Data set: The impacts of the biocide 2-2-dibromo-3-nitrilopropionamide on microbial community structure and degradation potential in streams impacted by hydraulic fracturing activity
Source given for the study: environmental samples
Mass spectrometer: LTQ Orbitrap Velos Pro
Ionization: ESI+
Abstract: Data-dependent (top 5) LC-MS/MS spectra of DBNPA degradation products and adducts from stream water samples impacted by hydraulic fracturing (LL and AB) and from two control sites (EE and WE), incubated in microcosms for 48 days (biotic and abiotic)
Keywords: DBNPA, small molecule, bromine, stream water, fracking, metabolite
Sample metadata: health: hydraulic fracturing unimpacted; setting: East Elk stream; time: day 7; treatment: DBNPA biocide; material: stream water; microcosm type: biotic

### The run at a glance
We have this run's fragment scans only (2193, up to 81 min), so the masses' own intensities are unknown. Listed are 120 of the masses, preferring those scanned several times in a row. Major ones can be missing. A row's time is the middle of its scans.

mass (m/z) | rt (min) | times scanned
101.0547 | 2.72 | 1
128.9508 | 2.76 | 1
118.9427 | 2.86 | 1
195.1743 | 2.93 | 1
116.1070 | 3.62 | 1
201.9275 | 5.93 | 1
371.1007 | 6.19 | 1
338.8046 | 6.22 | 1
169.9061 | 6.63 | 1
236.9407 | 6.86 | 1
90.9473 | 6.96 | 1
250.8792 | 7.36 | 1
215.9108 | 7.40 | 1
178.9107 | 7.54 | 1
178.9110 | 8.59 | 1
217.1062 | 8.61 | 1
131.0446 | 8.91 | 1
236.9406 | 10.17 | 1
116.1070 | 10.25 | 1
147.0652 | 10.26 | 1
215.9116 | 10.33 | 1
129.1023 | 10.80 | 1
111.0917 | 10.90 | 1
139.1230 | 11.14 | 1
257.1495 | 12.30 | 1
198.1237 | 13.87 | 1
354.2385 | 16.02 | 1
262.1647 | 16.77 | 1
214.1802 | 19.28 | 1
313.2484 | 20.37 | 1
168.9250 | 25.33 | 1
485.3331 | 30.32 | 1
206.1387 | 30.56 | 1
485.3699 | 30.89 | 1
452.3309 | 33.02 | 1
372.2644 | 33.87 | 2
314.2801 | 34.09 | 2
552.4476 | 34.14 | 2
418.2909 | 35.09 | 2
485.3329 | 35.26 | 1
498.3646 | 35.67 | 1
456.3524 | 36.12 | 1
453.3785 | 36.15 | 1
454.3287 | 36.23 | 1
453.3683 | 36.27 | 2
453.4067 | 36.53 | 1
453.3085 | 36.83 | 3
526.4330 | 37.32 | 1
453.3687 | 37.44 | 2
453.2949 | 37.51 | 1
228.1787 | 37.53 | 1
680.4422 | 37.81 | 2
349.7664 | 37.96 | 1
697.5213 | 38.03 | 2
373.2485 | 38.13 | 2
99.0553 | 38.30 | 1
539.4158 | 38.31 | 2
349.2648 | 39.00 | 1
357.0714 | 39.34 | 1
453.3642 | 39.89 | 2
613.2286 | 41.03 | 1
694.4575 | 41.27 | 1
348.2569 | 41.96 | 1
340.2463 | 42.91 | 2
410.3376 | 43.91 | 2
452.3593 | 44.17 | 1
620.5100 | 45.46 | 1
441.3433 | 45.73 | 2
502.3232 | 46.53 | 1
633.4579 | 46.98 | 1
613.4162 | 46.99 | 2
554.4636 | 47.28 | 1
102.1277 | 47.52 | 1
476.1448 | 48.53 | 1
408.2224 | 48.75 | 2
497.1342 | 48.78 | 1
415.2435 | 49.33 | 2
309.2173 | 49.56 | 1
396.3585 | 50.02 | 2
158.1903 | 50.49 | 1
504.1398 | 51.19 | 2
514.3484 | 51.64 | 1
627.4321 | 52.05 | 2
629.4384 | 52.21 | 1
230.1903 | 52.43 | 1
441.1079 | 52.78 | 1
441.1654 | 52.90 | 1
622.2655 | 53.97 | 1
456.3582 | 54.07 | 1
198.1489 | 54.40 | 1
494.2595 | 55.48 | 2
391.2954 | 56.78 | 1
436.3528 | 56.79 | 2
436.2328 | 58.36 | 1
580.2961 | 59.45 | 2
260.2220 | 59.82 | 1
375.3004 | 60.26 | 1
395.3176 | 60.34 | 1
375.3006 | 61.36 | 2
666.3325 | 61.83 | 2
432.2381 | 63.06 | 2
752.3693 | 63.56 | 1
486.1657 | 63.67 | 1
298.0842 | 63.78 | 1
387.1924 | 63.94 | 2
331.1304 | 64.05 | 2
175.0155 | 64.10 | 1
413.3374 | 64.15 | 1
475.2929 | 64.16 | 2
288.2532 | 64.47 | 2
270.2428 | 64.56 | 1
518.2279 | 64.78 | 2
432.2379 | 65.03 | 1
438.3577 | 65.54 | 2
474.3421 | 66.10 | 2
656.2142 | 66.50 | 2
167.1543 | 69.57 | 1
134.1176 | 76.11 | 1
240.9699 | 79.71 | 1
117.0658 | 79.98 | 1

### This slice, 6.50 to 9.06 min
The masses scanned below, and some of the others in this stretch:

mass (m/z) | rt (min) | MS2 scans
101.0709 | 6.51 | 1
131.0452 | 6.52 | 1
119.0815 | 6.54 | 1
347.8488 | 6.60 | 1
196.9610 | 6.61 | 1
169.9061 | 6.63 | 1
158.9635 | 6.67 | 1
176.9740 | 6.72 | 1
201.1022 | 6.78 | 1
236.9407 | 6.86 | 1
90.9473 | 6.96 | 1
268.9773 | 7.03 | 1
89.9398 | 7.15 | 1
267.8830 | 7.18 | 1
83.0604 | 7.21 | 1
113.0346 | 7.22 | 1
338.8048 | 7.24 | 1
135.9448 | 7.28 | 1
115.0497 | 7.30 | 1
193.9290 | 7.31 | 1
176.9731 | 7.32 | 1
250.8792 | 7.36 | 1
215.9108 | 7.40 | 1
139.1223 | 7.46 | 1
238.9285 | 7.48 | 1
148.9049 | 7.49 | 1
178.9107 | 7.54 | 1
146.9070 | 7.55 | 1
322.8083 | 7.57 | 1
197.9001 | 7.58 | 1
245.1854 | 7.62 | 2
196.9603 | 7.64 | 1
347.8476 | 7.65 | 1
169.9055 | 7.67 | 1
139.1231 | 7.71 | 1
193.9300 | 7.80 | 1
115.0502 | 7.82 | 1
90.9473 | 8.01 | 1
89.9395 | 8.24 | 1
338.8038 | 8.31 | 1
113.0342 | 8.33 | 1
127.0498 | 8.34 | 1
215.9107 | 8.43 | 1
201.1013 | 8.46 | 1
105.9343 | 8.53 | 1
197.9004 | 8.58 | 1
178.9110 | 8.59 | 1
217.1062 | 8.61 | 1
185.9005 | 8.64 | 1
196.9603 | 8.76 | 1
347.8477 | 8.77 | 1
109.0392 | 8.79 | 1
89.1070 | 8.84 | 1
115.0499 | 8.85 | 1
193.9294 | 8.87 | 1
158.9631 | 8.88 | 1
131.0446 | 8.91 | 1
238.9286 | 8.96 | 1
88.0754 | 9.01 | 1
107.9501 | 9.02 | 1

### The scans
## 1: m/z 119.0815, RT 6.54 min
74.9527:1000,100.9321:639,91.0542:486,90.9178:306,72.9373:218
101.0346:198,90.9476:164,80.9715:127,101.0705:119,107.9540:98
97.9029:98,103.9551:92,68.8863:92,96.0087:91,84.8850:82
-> Composition C4H11N2O2+; not identified further. Some main peaks are unassigned, so the spectrum may be mixed.

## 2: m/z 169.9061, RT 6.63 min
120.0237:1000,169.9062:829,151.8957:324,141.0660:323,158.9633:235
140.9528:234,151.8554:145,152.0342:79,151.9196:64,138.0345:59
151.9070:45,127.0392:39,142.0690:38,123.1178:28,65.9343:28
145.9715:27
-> Likely inorganic or metal-containing ion. Estimated probability 0.80.

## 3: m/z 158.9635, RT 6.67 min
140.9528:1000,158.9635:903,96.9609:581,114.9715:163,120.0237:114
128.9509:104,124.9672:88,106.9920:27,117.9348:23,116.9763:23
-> Likely salt cluster ion. Estimated probability 0.80.

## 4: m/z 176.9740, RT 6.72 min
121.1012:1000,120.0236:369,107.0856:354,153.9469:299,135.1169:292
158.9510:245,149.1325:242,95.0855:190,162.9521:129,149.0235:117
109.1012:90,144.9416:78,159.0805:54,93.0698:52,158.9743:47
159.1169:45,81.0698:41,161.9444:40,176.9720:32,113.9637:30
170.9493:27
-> Not annotated.

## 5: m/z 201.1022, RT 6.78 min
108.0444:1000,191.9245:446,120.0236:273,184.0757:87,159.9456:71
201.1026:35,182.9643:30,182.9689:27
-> Ion formula probably C12H13N2O+. This spectrum alone may not be enough to confirm it. Estimated probability 0.71.
Assigned peaks: 201.1026 precursor; 184.0757 C12H10NO+ (loss of NH3); 108.0444 C6H6NO+ (loss of C6H7N)
Structure candidates for C12H12N2O [M+H]+, most likely first: 4,4`-Oxydianiline, Nc1ccc(Oc2ccc(N)cc2)cc1 0.13; 2-(2-aminophenoxy)aniline, Nc1ccccc1Oc1ccccc1N 0.08; not listed 0.79

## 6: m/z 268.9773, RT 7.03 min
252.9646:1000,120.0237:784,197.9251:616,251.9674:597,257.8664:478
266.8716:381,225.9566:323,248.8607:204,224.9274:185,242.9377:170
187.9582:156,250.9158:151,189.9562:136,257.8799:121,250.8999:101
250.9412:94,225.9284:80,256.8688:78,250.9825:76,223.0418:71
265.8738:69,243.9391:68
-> Likely inorganic or metal-containing ion. Estimated probability 0.80.

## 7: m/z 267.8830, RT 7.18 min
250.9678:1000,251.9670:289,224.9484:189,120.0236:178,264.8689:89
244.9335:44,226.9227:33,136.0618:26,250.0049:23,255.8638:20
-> Likely inorganic or metal-containing ion. Estimated probability 0.80.

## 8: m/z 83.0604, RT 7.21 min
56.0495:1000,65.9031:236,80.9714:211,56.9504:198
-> C4H7N2+; most likely C4H6N2 as [M+H]+. No structure assigned. Estimated probability 0.98.
Assigned peaks: 56.0495 C3H6N+ (loss of HCN)
Structure candidates for C4H6N2 [M+H]+, most likely first: Fomepizole, Cc1cn[nH]c1 0.30; 1-Methylimidazole, Cn1ccnc1 0.06; not listed 0.64

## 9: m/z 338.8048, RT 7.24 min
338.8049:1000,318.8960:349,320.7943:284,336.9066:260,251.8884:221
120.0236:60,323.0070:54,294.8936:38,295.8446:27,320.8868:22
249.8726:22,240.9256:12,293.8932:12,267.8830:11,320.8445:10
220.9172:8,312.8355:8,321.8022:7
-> Likely inorganic or metal-containing ion. Estimated probability 0.80.

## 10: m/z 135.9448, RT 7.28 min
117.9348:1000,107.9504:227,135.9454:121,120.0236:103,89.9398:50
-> Likely inorganic or metal-containing ion. Estimated probability 0.80.

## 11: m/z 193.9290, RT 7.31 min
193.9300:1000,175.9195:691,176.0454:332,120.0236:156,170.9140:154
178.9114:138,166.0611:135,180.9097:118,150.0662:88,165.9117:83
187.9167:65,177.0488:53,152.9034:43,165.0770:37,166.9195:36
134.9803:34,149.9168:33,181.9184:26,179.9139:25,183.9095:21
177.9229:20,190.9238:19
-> Likely iron adduct ion: FeC3H5NO3Cl+. Estimated probability 0.92.

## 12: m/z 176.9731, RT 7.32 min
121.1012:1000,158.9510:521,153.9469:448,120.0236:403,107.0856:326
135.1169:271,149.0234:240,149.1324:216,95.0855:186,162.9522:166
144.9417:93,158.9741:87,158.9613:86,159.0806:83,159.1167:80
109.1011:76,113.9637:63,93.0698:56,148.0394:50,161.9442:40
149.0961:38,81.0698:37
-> No annotation.

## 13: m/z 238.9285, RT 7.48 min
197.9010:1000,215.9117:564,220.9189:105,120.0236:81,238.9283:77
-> Likely inorganic or metal-containing ion. Estimated probability 0.80.

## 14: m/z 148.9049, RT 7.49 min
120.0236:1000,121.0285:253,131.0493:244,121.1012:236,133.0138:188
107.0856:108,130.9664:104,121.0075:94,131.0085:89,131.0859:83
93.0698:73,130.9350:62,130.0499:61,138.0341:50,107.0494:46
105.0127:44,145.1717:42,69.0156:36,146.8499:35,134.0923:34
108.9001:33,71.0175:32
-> Unknown.

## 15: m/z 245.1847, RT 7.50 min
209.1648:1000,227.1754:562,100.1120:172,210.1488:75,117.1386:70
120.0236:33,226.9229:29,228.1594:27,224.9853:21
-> C12H25N2O3+; most likely C12H24N2O3 as [M+H]+. No structure assigned. Estimated probability 0.97.
Assigned peaks: 227.1754 C12H23N2O2+ (loss of H2O); 210.1488 C12H20NO2+ (loss of H2O + NH3); 209.1648 C12H21N2O+ (loss of 2 H2O); 117.1386 C6H17N2+; 100.1120 C6H14N+
Structure candidates for C12H24N2O3 [M+H]+, most likely first: 6-(6-aminohexylamino)-6-oxohexanoic acid, NCCCCCCNC(=O)CCCCC(=O)O (in silico) 0.14; not listed 0.86

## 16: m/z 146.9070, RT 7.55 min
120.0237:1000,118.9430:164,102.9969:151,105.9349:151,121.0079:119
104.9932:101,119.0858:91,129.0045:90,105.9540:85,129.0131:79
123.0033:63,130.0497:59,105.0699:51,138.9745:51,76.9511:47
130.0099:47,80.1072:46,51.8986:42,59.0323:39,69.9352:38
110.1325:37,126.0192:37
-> Not annotated.

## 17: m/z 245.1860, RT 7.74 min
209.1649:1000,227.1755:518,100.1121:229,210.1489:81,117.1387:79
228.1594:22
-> C12H25N2O3+; most likely C12H24N2O3 as [M+H]+. No structure assigned. Estimated probability 0.97.
Assigned peaks: 227.1755 C12H23N2O2+ (loss of H2O); 210.1489 C12H20NO2+ (loss of H2O + NH3); 209.1649 C12H21N2O+ (loss of 2 H2O); 117.1387 C6H17N2+; 100.1121 C6H14N+
Structure candidates for C12H24N2O3 [M+H]+, most likely first: 6-(6-aminohexylamino)-6-oxohexanoic acid, NCCCCCCNC(=O)CCCCC(=O)O (in silico) 0.14; not listed 0.86

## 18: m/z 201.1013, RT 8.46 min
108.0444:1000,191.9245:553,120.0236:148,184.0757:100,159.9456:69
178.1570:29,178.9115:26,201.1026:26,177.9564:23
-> Ion formula probably C12H13N2O+. This spectrum alone may not be enough to confirm it. Estimated probability 0.72.
Assigned peaks: 201.1026 precursor; 184.0757 C12H10NO+ (loss of NH3); 108.0444 C6H6NO+ (loss of C6H7N)
Structure candidates for C12H12N2O [M+H]+, most likely first: 4,4`-Oxydianiline, Nc1ccc(Oc2ccc(N)cc2)cc1 0.13; 2-(2-aminophenoxy)aniline, Nc1ccccc1Oc1ccccc1N 0.08; not listed 0.79

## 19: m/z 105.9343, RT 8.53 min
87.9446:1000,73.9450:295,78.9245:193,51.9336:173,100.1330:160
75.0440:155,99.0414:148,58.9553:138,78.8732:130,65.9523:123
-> Mass differences fit HCN to 78.9245.

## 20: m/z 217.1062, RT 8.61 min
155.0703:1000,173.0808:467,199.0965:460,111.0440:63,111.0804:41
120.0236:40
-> Ion formula probably C10H17O5+. This spectrum alone may not be enough to confirm it. Estimated probability 0.73.
Assigned peaks: 199.0965 C10H15O4+ (loss of H2O); 173.0808 C8H13O4+ (loss of C2H4O); 155.0703 C8H11O3+ (loss of C2H6O2); 111.0804 C7H11O+; 111.0440 C6H7O2+
Structure candidates, most likely first: bis(2-hydroxyethyl) hexanedioate, O=C(CCCCC(=O)OCCO)OCCO as [M+H-H2O]+ 0.09; Lactone G (AA-DEG), O=C1CCCCC(=O)OCCOCCO1 as [M+H]+ 0.09; 6-[2-(2-hydroxyethoxy)ethoxy]-6-oxohexanoic acid, O=C(O)CCCCC(=O)OCCOCCO as [M+H-H2O]+ 0.06; not listed 0.76

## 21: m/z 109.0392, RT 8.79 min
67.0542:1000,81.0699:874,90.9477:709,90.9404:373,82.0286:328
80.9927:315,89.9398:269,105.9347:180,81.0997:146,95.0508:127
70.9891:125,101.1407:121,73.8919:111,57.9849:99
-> Mass differences fit HCN to 82.0286. Low-mass fragments fit 82.0286 C4H4NO+.

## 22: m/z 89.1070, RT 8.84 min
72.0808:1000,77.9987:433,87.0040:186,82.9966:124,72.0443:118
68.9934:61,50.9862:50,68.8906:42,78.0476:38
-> C4H13N2+; most likely C4H12N2 as [M+H]+. No structure assigned. Estimated probability 0.92. Class: Organonitrogen compounds.
Assigned peaks: 72.0808 C4H10N+ (loss of NH3)
Structure candidates for C4H12N2 [M+H]+, most likely first: Putrescine, NCCCCN 0.29; not listed 0.71

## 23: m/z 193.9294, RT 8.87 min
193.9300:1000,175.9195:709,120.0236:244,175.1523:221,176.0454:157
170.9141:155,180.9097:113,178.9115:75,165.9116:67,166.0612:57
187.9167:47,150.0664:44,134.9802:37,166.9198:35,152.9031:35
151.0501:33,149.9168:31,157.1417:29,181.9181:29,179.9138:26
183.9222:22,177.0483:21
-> Likely iron adduct ion: FeC3H5NO3Cl+. Estimated probability 0.92.

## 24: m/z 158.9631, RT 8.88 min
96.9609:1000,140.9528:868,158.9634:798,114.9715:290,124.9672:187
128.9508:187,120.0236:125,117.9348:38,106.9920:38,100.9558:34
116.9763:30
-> Likely salt cluster ion. Estimated probability 0.80.

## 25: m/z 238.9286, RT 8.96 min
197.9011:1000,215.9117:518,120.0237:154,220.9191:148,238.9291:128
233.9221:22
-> Likely inorganic or metal-containing ion. Estimated probability 0.80.

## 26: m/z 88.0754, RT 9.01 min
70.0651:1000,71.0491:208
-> C4H10NO+; most likely C4H9NO as [M+H]+. No structure assigned. Estimated probability 0.91.
Assigned peaks: 71.0491 C4H7O+ (loss of NH3); 70.0651 C4H8N+ (loss of H2O)
Structure candidates for C4H9NO [M+H]+, most likely first: 3-aminobut-3-en-2-ol, C=C(N)C(C)O 0.11; 2-(aminomethyl)cyclopropan-1-ol, NCC1CC1O 0.06; 2-methylazetidin-2-ol, CC1(O)CCN1 0.06; 2-(1-Aziridinyl)ethanol, OCCN1CC1 0.04; not listed 0.73

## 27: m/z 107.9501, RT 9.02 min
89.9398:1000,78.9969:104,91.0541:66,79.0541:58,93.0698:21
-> Mass differences fit H2O to 89.9398.

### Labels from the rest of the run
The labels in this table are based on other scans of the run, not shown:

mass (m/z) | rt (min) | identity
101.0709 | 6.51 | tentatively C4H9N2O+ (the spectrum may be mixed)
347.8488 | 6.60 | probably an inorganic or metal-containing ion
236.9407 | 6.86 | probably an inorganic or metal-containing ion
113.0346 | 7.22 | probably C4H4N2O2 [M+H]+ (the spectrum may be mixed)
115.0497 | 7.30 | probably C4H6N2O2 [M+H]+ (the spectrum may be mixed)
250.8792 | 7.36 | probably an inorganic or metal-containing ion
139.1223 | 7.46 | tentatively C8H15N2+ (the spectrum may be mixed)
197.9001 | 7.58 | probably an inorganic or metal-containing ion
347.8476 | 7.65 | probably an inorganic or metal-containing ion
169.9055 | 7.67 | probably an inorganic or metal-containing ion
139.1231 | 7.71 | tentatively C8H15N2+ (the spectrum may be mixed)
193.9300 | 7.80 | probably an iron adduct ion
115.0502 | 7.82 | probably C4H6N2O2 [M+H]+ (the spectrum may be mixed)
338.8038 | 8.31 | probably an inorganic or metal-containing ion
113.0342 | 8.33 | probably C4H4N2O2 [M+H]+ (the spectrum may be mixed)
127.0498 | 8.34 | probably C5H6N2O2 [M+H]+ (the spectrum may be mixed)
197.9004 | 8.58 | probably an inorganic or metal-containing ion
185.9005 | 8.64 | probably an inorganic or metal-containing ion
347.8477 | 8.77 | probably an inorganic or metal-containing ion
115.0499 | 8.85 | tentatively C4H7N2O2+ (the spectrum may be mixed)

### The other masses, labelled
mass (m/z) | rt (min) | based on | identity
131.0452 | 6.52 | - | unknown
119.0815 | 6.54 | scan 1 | probably C4H11N2O2+ (the spectrum may be mixed)
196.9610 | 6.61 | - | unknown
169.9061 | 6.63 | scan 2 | probably an inorganic or metal-containing ion
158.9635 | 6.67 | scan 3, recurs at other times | probably a salt cluster ion (perhaps background, or a peak's tail)
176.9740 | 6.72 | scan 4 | unknown
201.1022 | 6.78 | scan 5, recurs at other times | tentatively C12H13N2O+ (perhaps background, or a peak's tail)
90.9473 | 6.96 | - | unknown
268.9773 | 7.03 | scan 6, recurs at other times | probably an inorganic or metal-containing ion (perhaps background, or a peak's tail)
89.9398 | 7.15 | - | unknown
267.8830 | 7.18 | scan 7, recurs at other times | probably an inorganic or metal-containing ion (perhaps background, or a peak's tail)
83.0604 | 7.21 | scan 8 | probably C4H6N2 [M+H]+
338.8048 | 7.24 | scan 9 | probably an inorganic or metal-containing ion
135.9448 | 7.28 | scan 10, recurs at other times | probably an inorganic or metal-containing ion (perhaps background, or a peak's tail)
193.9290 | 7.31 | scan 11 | probably an iron adduct ion
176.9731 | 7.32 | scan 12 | unknown
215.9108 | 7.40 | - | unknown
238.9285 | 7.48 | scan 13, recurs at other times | probably an inorganic or metal-containing ion (perhaps background, or a peak's tail)
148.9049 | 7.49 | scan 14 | unknown
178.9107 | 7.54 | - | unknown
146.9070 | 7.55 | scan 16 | unknown
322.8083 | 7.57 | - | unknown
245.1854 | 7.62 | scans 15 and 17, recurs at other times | probably C12H24N2O3 [M+H]+ (perhaps background, or a peak's tail)
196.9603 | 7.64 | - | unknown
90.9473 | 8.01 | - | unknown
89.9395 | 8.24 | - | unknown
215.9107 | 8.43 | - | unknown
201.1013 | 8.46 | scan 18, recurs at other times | tentatively C12H13N2O+ (perhaps background, or a peak's tail)
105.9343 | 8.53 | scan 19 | unknown
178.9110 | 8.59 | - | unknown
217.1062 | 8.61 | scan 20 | tentatively C10H17O5+
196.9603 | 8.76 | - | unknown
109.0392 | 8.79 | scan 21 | unknown
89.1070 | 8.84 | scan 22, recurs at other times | probably C4H12N2 [M+H]+ (perhaps background, or a peak's tail)
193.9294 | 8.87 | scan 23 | probably an iron adduct ion
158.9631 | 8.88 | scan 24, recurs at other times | probably a salt cluster ion (perhaps background, or a peak's tail)
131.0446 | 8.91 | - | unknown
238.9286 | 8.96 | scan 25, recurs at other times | probably an inorganic or metal-containing ion (perhaps background, or a peak's tail)
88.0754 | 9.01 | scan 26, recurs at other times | probably C4H9NO [M+H]+ (perhaps background, or a peak's tail)
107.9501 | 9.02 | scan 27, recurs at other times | unknown (perhaps background, or a peak's tail)